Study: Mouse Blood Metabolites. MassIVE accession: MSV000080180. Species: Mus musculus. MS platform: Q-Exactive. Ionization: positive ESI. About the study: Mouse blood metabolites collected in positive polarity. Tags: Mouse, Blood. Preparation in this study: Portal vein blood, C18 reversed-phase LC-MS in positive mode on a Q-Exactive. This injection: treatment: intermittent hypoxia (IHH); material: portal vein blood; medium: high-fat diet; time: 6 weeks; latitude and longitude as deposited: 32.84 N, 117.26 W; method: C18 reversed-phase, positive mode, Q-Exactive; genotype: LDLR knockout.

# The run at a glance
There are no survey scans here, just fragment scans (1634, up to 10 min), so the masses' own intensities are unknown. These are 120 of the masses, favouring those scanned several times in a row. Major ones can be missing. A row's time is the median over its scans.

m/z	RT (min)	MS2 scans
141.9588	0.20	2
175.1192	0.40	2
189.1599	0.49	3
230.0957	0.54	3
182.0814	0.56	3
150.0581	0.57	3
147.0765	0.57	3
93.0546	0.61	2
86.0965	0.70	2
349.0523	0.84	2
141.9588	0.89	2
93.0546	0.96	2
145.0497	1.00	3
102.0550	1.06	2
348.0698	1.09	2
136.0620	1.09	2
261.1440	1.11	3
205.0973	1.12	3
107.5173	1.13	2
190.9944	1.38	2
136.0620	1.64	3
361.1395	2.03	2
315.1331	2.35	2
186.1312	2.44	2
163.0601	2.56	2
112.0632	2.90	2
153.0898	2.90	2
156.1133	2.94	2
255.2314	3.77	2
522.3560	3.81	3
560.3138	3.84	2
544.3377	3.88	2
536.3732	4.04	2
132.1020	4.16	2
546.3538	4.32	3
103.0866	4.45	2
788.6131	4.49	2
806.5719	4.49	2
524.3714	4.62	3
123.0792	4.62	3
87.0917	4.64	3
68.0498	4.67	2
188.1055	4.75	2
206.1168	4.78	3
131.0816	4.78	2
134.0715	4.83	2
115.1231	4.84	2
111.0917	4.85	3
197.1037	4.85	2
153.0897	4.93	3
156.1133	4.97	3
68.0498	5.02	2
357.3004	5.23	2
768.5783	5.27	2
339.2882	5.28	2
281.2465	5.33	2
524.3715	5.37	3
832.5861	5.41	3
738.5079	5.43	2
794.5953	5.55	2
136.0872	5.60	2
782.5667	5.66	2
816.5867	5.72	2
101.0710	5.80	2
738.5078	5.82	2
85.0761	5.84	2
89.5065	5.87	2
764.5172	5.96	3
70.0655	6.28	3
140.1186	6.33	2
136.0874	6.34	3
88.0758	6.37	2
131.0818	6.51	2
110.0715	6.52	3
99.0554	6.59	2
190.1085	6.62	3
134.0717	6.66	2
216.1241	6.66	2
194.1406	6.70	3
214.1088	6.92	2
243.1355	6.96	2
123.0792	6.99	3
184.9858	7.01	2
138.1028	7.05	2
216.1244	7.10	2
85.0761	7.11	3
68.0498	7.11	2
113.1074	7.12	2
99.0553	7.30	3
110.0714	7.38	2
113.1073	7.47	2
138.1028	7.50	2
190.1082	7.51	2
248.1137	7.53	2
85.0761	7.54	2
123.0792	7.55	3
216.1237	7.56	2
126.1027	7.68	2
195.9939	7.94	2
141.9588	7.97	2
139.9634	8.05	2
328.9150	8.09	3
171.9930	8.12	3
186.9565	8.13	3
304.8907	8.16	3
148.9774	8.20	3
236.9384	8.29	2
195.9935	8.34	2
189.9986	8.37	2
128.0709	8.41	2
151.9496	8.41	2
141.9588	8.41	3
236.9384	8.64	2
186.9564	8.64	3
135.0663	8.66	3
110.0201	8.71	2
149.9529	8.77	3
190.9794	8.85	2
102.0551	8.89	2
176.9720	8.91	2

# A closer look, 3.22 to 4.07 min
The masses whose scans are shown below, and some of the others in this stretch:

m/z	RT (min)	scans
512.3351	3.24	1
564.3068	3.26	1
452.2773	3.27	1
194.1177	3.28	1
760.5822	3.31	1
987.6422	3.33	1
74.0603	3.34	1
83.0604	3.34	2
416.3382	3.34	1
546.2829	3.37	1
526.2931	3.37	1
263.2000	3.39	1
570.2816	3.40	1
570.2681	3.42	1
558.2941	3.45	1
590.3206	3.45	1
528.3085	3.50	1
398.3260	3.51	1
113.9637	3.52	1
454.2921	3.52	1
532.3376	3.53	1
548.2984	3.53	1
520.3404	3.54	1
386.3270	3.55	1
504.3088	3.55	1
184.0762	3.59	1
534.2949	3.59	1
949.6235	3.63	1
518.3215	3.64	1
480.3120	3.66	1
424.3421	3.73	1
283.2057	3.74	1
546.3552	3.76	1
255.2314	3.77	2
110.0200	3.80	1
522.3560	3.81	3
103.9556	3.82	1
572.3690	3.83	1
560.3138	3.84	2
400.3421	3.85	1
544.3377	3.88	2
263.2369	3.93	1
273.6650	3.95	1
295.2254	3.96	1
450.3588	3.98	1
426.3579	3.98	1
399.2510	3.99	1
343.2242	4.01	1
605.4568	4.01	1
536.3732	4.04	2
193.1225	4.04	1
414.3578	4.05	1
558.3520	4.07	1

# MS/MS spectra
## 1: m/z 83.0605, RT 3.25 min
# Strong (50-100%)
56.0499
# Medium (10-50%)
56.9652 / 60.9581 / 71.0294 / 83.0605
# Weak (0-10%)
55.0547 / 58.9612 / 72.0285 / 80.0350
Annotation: [M+H]+ of C4H6N2; best candidate, uncertain: Fomepizole, Cc1cn[nH]c1. (p = 0.51). Likely class: Azoles.
Peaks:
- m/z 83.0605 C4H7N2+ (precursor)
- m/z 56.0499 C3H6N+ loss of HCN
Chance of each structure for C4H6N2 [M+H]+:
- Fomepizole, Cc1cn[nH]c1 (0.51)
- 4-methylimidazole, Cc1cnc[nH]1 (0.07)
- not listed (0.42)

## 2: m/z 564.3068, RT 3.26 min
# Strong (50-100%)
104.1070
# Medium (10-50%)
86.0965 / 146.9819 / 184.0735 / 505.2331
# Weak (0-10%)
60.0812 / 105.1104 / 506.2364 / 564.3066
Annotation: Tentatively the lipid LPC 20:5 (C28H48NO7P, [M+Na]+). (p = 0.66).
Peaks:
- m/z 564.3066 C28H48NNaO7P+ (precursor)
- m/z 505.2331 C25H39NaO7P+ loss of C3H9N
- m/z 146.9819 C2H5NaO4P+
- m/z 104.1070 C5H14NO+
- m/z 86.0965 C5H12N+

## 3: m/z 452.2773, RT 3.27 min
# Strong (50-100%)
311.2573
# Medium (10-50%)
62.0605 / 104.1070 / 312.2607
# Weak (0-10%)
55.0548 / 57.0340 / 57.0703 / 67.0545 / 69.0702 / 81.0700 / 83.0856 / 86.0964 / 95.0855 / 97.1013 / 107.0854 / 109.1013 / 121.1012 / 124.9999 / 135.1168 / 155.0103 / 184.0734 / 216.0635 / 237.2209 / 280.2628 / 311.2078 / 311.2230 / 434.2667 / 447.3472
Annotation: Ion formula C21H43NO7P+; adduct and structure open. (p = 1.00). Likely class: Glycerophospholipids.
Peaks:
- m/z 311.2573 C19H35O3+
- m/z 311.2230 C18H31O4+
- m/z 280.2628 C18H34NO+
- m/z 237.2209 C16H29O+
- m/z 184.0734 C5H15NO4P+
- m/z 155.0103 C3H8O5P+
- m/z 121.1012 C9H13+
- m/z 104.1070 C5H14NO+
- m/z 97.1013 C7H13+
- m/z 95.0855 C7H11+
- m/z 86.0964 C5H12N+
- m/z 83.0856 C6H11+
- m/z 81.0700 C6H9+
- m/z 69.0702 C5H9+
- m/z 62.0605 C2H8NO+

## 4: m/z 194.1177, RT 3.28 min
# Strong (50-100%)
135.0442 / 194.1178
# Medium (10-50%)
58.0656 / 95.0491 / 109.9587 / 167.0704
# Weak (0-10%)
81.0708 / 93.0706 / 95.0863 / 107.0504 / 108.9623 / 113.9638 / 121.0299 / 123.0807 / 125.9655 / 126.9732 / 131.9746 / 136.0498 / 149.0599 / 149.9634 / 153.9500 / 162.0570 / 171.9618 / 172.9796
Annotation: C11H16NO2+; most likely C11H15NO2 as [M+H]+. No structure assigned. (p = 0.72).
Peaks:
- m/z 194.1178 C11H16NO2+ (precursor)
- m/z 149.0599 C9H9O2+ loss of C2H7N
- m/z 135.0442 C8H7O2+ loss of C3H9N
- m/z 123.0807 C8H11O+ loss of C3H5NO
- m/z 95.0491 C6H7O+ loss of C5H9NO
- m/z 81.0708 C6H9+
- m/z 58.0656 C3H8N+

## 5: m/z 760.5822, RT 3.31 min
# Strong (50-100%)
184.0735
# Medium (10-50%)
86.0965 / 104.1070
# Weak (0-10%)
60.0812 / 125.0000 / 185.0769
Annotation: Fragments are those of a phosphatidylcholine. Mass fits PC 34:1, C42H82NO8P, as [M+H]+.
Peaks:
- m/z 184.0735 C5H15NO4P+
- m/z 125.0000 C2H6O4P+
- m/z 104.1070 C5H14NO+
- m/z 86.0965 C5H12N+

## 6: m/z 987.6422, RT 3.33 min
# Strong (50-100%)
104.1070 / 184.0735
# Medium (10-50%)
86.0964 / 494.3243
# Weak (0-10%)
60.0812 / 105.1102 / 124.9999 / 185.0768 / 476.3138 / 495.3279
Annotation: Best ion formula, uncertain: C48H97N2O14P2+. (p = 0.88).
Peaks:
- m/z 184.0735 C5H15NO4P+
- m/z 104.1070 C5H14NO+
- m/z 86.0964 C5H12N+

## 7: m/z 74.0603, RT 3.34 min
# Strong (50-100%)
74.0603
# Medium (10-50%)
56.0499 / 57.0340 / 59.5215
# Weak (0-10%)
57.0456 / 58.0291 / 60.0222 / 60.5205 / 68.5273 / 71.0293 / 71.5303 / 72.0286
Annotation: C3H8NO+; most likely C3H7NO as [M+H]+. No structure assigned. (p = 0.93).
Peaks:
- m/z 74.0603 C3H8NO+ (precursor)
- m/z 58.0291 C2H4NO+ loss of CH4
- m/z 57.0340 C3H5O+ loss of NH3
- m/z 56.0499 C3H6N+ loss of H2O
Chance of each structure for C3H7NO [M+H]+:
- Aminoacetone, CC(=O)CN (0.42)
- Acetone oxime, CC(C)=NO (0.06)
- N-Methylacetamide, CNC(C)=O (0.03)
- 3-Aminopropanal, NCCC=O (0.03)
- not listed (0.46)

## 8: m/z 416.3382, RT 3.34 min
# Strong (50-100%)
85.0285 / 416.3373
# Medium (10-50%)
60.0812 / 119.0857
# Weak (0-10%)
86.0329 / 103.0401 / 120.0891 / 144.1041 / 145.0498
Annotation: Level 3: CAR 16:0;O | C23H45NO5 | [M+H]+. Only the carbons, unsaturation and extra oxygens of the chain are known.
Peaks:
- m/z 416.3373 C23H46NO5+ (precursor)
- m/z 145.0498 C6H9O4+
- m/z 119.0857 C9H11+
- m/z 103.0401 C4H7O3+
- m/z 85.0285 C4H5O2+
- m/z 60.0812 C3H10N+

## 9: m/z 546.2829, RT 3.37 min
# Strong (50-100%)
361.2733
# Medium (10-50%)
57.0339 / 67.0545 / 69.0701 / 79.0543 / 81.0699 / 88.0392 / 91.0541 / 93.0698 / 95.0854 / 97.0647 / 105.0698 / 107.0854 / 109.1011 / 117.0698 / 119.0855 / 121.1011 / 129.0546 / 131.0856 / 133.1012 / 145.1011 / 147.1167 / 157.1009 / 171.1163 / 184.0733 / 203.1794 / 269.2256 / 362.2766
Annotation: Tentatively the lipid LPS 20:4 (C26H44NO9P, [M+H]+). (p = 0.54).
Peaks:
- m/z 361.2733 C23H37O3+
- m/z 269.2256 C20H29+
- m/z 203.1794 C15H23+
- m/z 184.0733 C5H15NO4P+
- m/z 171.1163 C13H15+
- m/z 157.1009 C12H13+
- m/z 147.1167 C11H15+
- m/z 145.1011 C11H13+
- m/z 133.1012 C10H13+
- m/z 131.0856 C10H11+
- m/z 129.0546 C6H9O3+
- m/z 121.1011 C9H13+
- m/z 119.0855 C9H11+
- m/z 117.0698 C9H9+
- m/z 109.1011 C8H13+
- m/z 107.0854 C8H11+
- m/z 105.0698 C8H9+
- m/z 97.0647 C6H9O+
- m/z 95.0854 C7H11+
- m/z 93.0698 C7H9+
- m/z 91.0541 C7H7+
- m/z 88.0392 C3H6NO2+
- m/z 81.0699 C6H9+
- m/z 79.0543 C6H7+
- m/z 69.0701 C5H9+
- m/z 67.0545 C5H7+
- m/z 57.0339 C3H5O+

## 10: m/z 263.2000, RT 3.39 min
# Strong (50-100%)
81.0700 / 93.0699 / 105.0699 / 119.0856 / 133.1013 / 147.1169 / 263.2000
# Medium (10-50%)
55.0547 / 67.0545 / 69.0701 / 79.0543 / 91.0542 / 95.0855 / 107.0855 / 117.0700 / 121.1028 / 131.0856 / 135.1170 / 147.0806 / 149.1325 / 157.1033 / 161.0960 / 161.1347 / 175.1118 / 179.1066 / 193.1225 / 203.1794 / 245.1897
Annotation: Tentatively the lipid FA 17:3;O (C17H28O3, [M+H-H2O]+). (p = 0.69).
Peaks:
- m/z 263.2000 C17H27O2+ (precursor)
- m/z 245.1897 C17H25O+ loss of H2O
- m/z 203.1794 C15H23+ loss of C2H4O2
- m/z 193.1225 C12H17O2+ loss of C5H10
- m/z 179.1066 C11H15O2+ loss of C6H12
- m/z 175.1118 C12H15O+ loss of C5H12O
- m/z 161.0960 C11H13O+
- m/z 149.1325 C11H17+
- m/z 147.1169 C11H15+
- m/z 147.0806 C10H11O+
- m/z 135.1170 C10H15+
- m/z 133.1013 C10H13+
- m/z 131.0856 C10H11+
- m/z 119.0856 C9H11+
- m/z 117.0700 C9H9+
- m/z 107.0855 C8H11+
- m/z 105.0699 C8H9+
- m/z 95.0855 C7H11+
- m/z 93.0699 C7H9+
- m/z 91.0542 C7H7+
- m/z 81.0700 C6H9+
- m/z 79.0543 C6H7+
- m/z 69.0701 C5H9+
- m/z 67.0545 C5H7+
- m/z 55.0547 C4H7+

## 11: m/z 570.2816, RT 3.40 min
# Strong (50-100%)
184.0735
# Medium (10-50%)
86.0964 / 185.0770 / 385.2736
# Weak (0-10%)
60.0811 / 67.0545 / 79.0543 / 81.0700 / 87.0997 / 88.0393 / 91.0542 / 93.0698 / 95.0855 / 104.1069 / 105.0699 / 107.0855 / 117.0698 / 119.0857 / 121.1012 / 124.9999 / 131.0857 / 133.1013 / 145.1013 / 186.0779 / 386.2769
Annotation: Probably LPS 22:6, C28H44NO9P, as [M+H]+. A better scan would help confirm this. (p = 0.81).
Peaks:
- m/z 184.0735 C5H15NO4P+
- m/z 124.9999 C2H6O4P+
- m/z 119.0857 C9H11+
- m/z 105.0699 C8H9+
- m/z 93.0698 C7H9+
- m/z 91.0542 C7H7+
- m/z 86.0964 C5H12N+
- m/z 81.0700 C6H9+
- m/z 79.0543 C6H7+
- m/z 67.0545 C5H7+

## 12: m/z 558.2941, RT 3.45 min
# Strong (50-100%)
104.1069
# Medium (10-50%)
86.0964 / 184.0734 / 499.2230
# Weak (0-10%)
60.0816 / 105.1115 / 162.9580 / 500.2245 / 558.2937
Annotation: Probably LPC 18:2, C26H50NO7P, as [M+K]+. A better scan would help confirm this. (p = 0.73).
Peaks:
- m/z 558.2937 C26H50KNO7P+ (precursor)
- m/z 499.2230 C23H41KO7P+ loss of C3H9N
- m/z 104.1069 C5H14NO+
- m/z 86.0964 C5H12N+

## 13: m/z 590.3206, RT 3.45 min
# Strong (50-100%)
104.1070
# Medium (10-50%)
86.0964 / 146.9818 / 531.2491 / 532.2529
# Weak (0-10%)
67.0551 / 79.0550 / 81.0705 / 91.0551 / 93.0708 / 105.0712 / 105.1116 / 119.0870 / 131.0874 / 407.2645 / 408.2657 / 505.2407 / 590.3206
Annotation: Tentatively the lipid LPC 22:6 (C30H50NO7P, [M+Na]+). (p = 0.69).
Peaks:
- m/z 590.3206 C30H50NNaO7P+ (precursor)
- m/z 531.2491 C27H41NaO7P+ loss of C3H9N
- m/z 146.9818 C2H5NaO4P+
- m/z 104.1070 C5H14NO+
- m/z 86.0964 C5H12N+

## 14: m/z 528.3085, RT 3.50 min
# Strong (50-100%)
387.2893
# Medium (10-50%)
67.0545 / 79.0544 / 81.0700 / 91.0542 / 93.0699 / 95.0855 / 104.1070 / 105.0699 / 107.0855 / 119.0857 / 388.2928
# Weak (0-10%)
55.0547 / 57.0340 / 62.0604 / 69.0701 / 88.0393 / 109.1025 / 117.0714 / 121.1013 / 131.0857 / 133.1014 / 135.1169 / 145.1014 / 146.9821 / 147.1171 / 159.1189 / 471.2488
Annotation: Tentatively the lipid LPE 22:5 (C27H46NO7P, [M+H]+). (p = 0.69).
Peaks:
- m/z 471.2488 C24H40O7P+ loss of C3H7N
- m/z 387.2893 C25H39O3+
- m/z 147.1171 C11H15+
- m/z 145.1014 C11H13+
- m/z 135.1169 C10H15+
- m/z 133.1014 C10H13+
- m/z 131.0857 C10H11+
- m/z 121.1013 C9H13+
- m/z 119.0857 C9H11+
- m/z 107.0855 C8H11+
- m/z 105.0699 C8H9+
- m/z 104.1070 C5H14NO+
- m/z 95.0855 C7H11+
- m/z 93.0699 C7H9+
- m/z 91.0542 C7H7+
- m/z 81.0700 C6H9+
- m/z 79.0544 C6H7+
- m/z 69.0701 C5H9+
- m/z 67.0545 C5H7+
- m/z 57.0340 C3H5O+
- m/z 55.0547 C4H7+

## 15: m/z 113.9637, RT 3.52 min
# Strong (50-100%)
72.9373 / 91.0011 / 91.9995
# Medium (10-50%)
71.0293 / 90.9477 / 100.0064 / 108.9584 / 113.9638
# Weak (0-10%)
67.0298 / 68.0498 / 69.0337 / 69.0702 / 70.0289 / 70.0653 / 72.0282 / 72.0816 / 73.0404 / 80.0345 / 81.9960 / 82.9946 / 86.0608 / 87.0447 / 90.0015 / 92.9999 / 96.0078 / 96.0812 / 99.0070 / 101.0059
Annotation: No formula scored well. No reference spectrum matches.

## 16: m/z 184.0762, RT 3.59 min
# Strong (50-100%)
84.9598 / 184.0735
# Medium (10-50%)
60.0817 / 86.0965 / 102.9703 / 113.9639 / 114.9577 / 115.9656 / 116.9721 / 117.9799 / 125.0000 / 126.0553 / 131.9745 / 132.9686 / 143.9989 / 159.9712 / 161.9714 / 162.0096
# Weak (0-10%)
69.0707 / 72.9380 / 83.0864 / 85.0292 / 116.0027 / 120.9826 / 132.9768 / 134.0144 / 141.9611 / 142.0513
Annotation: Ion formula C5H15NO4P+; adduct and structure open. Much of the strong signal is not assigned to this ion.

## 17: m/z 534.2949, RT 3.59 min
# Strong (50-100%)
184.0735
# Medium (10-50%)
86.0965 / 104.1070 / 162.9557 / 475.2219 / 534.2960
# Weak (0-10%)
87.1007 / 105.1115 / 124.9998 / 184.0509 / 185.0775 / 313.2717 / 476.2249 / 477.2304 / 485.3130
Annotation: Probably LPC 16:0 or its isomer PC O-16:0, C24H50NO7P, as [M+K]+. A better scan would help confirm this. (p = 0.71).
Peaks:
- m/z 534.2960 C24H50KNO7P+ (precursor)
- m/z 475.2219 C21H41KO7P+ loss of C3H9N
- m/z 313.2717 C19H37O3+
- m/z 162.9557 C2H5KO4P+
- m/z 104.1070 C5H14NO+
- m/z 86.0965 C5H12N+

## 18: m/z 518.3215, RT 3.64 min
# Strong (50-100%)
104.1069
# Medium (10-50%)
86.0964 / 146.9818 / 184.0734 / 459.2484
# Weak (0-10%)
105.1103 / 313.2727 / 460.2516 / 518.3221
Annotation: Comes out with scan 17, and together they fit one molecule, C24H50NO7P, as [M+K]+ there and [M+Na]+ here. LPC 16:0, C24H50NO7P, [M+Na]+ (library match).
Peaks:
- m/z 518.3221 C24H50NNaO7P+ (precursor)
- m/z 459.2484 C21H41NaO7P+ loss of C3H9N
- m/z 313.2727 C19H37O3+
- m/z 146.9818 C2H5NaO4P+
- m/z 104.1069 C5H14NO+
- m/z 86.0964 C5H12N+

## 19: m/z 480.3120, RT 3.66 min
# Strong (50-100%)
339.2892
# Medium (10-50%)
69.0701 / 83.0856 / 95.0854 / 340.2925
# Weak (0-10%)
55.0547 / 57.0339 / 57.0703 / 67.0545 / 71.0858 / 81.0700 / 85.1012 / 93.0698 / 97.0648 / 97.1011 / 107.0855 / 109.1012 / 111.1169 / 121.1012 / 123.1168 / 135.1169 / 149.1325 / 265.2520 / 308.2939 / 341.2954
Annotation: Ion formula C23H47NO7P+; adduct and structure open. (p = 1.00).
Peaks:
- m/z 339.2892 C21H39O3+
- m/z 135.1169 C10H15+
- m/z 121.1012 C9H13+
- m/z 109.1012 C8H13+
- m/z 97.1011 C7H13+
- m/z 95.0854 C7H11+
- m/z 83.0856 C6H11+
- m/z 81.0700 C6H9+
- m/z 69.0701 C5H9+
- m/z 67.0545 C5H7+
- m/z 57.0703 C4H9+
- m/z 57.0339 C3H5O+

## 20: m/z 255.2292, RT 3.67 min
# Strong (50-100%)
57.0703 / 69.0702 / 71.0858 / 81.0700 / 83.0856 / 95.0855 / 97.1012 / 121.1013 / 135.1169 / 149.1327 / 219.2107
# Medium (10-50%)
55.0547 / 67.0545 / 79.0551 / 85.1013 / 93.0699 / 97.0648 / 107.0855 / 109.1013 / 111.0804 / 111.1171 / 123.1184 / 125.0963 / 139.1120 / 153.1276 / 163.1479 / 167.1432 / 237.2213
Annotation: Low-mass fragments fit 55.0547 C4H7+. No formula scored well. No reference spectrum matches.

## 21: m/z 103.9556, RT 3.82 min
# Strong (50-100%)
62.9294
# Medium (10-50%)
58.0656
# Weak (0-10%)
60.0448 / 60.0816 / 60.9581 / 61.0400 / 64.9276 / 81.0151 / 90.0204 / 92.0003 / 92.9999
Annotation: No formula scored well. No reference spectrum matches.

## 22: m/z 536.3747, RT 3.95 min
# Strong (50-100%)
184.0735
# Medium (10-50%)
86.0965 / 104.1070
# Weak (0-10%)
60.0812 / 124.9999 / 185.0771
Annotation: Tentatively the lipid LPC 19:1 (C27H54NO7P, [M+H]+). (p = 0.54).
Peaks:
- m/z 184.0735 C5H15NO4P+
- m/z 124.9999 C2H6O4P+
- m/z 104.1070 C5H14NO+
- m/z 86.0965 C5H12N+

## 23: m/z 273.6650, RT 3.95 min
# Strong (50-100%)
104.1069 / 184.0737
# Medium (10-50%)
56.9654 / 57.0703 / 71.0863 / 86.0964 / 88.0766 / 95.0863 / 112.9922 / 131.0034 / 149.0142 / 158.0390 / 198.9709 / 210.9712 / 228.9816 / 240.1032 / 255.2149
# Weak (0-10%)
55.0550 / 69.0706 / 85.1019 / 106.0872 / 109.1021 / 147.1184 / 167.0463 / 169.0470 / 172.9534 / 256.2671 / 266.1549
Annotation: Low-mass fragments fit 71.0863 C5H11+, 69.0706 C5H9+, 57.0703 C4H9+, 55.0550 C4H7+. No formula scored well. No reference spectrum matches.

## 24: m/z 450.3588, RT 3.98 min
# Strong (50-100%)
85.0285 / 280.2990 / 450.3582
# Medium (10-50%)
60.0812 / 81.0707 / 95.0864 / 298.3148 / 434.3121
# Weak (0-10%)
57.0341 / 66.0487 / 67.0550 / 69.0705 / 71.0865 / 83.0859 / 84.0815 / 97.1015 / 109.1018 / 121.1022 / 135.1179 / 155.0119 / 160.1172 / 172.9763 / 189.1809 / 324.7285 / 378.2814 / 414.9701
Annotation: Ion formula C27H48NO4+; adduct and structure open. (p = 1.00).
Peaks:
- m/z 450.3582 C27H48NO4+ (precursor)
- m/z 280.2990 C19H38N+
- m/z 121.1022 C9H13+
- m/z 95.0864 C7H11+
- m/z 85.0285 C4H5O2+
- m/z 83.0859 C6H11+
- m/z 81.0707 C6H9+
- m/z 69.0705 C5H9+
- m/z 67.0550 C5H7+
- m/z 60.0812 C3H10N+

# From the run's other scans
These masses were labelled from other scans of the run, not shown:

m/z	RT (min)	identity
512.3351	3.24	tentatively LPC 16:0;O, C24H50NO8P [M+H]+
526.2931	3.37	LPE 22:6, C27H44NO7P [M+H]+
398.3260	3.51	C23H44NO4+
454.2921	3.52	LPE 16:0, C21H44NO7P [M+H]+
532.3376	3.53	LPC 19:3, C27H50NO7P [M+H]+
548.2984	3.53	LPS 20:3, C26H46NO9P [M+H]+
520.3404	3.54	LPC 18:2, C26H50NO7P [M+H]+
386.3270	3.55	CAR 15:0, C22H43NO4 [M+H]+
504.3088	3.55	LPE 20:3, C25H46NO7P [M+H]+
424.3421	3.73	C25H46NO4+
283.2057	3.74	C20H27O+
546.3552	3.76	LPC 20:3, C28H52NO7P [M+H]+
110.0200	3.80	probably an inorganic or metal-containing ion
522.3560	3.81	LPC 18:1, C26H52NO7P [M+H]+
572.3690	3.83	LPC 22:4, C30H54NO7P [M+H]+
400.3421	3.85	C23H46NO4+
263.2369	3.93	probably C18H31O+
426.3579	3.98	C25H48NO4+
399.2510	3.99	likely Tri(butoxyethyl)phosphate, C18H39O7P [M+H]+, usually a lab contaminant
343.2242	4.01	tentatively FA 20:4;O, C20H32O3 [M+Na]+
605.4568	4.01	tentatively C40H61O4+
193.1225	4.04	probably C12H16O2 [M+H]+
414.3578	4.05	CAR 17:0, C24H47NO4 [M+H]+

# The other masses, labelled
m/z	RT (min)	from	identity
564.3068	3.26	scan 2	tentatively LPC 20:5, C28H48NO7P [M+Na]+
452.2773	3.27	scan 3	C21H43NO7P+
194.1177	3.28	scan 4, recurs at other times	probably C11H15NO2 [M+H]+ (perhaps background, or a peak's tail)
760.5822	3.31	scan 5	PC 34:1, C42H82NO8P [M+H]+
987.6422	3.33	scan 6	tentatively C48H97N2O14P2+
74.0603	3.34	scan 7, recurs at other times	probably C3H7NO [M+H]+ (perhaps background, or a peak's tail)
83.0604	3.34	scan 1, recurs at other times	tentatively Fomepizole, C4H6N2 [M+H]+ (perhaps background, or a peak's tail)
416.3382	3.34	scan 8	CAR 16:0;O, C23H45NO5 [M+H]+
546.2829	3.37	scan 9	tentatively LPS 20:4, C26H44NO9P [M+H]+
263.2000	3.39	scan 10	tentatively FA 17:3;O, C17H28O3 [M+H-H2O]+
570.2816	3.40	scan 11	likely LPS 22:6, C28H44NO9P [M+H]+
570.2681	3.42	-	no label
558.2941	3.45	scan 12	likely LPC 18:2, C26H50NO7P [M+K]+
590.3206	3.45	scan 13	tentatively LPC 22:6, C30H50NO7P [M+Na]+
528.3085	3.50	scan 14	tentatively LPE 22:5, C27H46NO7P [M+H]+
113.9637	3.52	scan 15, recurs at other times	no label (perhaps background, or a peak's tail)
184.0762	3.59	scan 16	probably C5H15NO4P+ (the spectrum may be mixed)
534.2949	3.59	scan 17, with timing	probably [M+K]+ of the molecule that gives 518.3215 (putatively LPC 16:0)
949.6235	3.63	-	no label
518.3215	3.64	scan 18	putatively LPC 16:0, C24H50NO7P [M+Na]+
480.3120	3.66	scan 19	C23H47NO7P+
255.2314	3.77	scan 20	no label
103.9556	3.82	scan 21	no label
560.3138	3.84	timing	probably [M+K]+ of the molecule that gives 522.3560 (LPC 18:1)
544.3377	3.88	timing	probably [M+Na]+ of the molecule that gives 522.3560 (LPC 18:1)
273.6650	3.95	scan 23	no label
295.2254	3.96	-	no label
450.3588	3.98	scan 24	C27H48NO4+
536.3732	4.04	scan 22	tentatively LPC 19:1, C27H54NO7P [M+H]+
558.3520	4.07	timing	probably [M+Na]+ of the molecule that gives 536.3732 (tentatively LPC 19:1)

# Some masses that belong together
- At 3.64 min, 2 masses probably come from one molecule, putatively LPC 16:0 (C24H50NO7P): 518.3215 [M+Na]+ and 534.2949 [M+K]+.
- At 3.81 min, 3 masses probably come from one molecule, LPC 18:1 (C26H52NO7P): 522.3560 [M+H]+, 544.3377 [M+Na]+ and 560.3138 [M+K]+.
- At 4.04 min, 2 masses probably come from one molecule, tentatively LPC 19:1 (C27H54NO7P): 536.3732 [M+H]+ and 558.3520 [M+Na]+.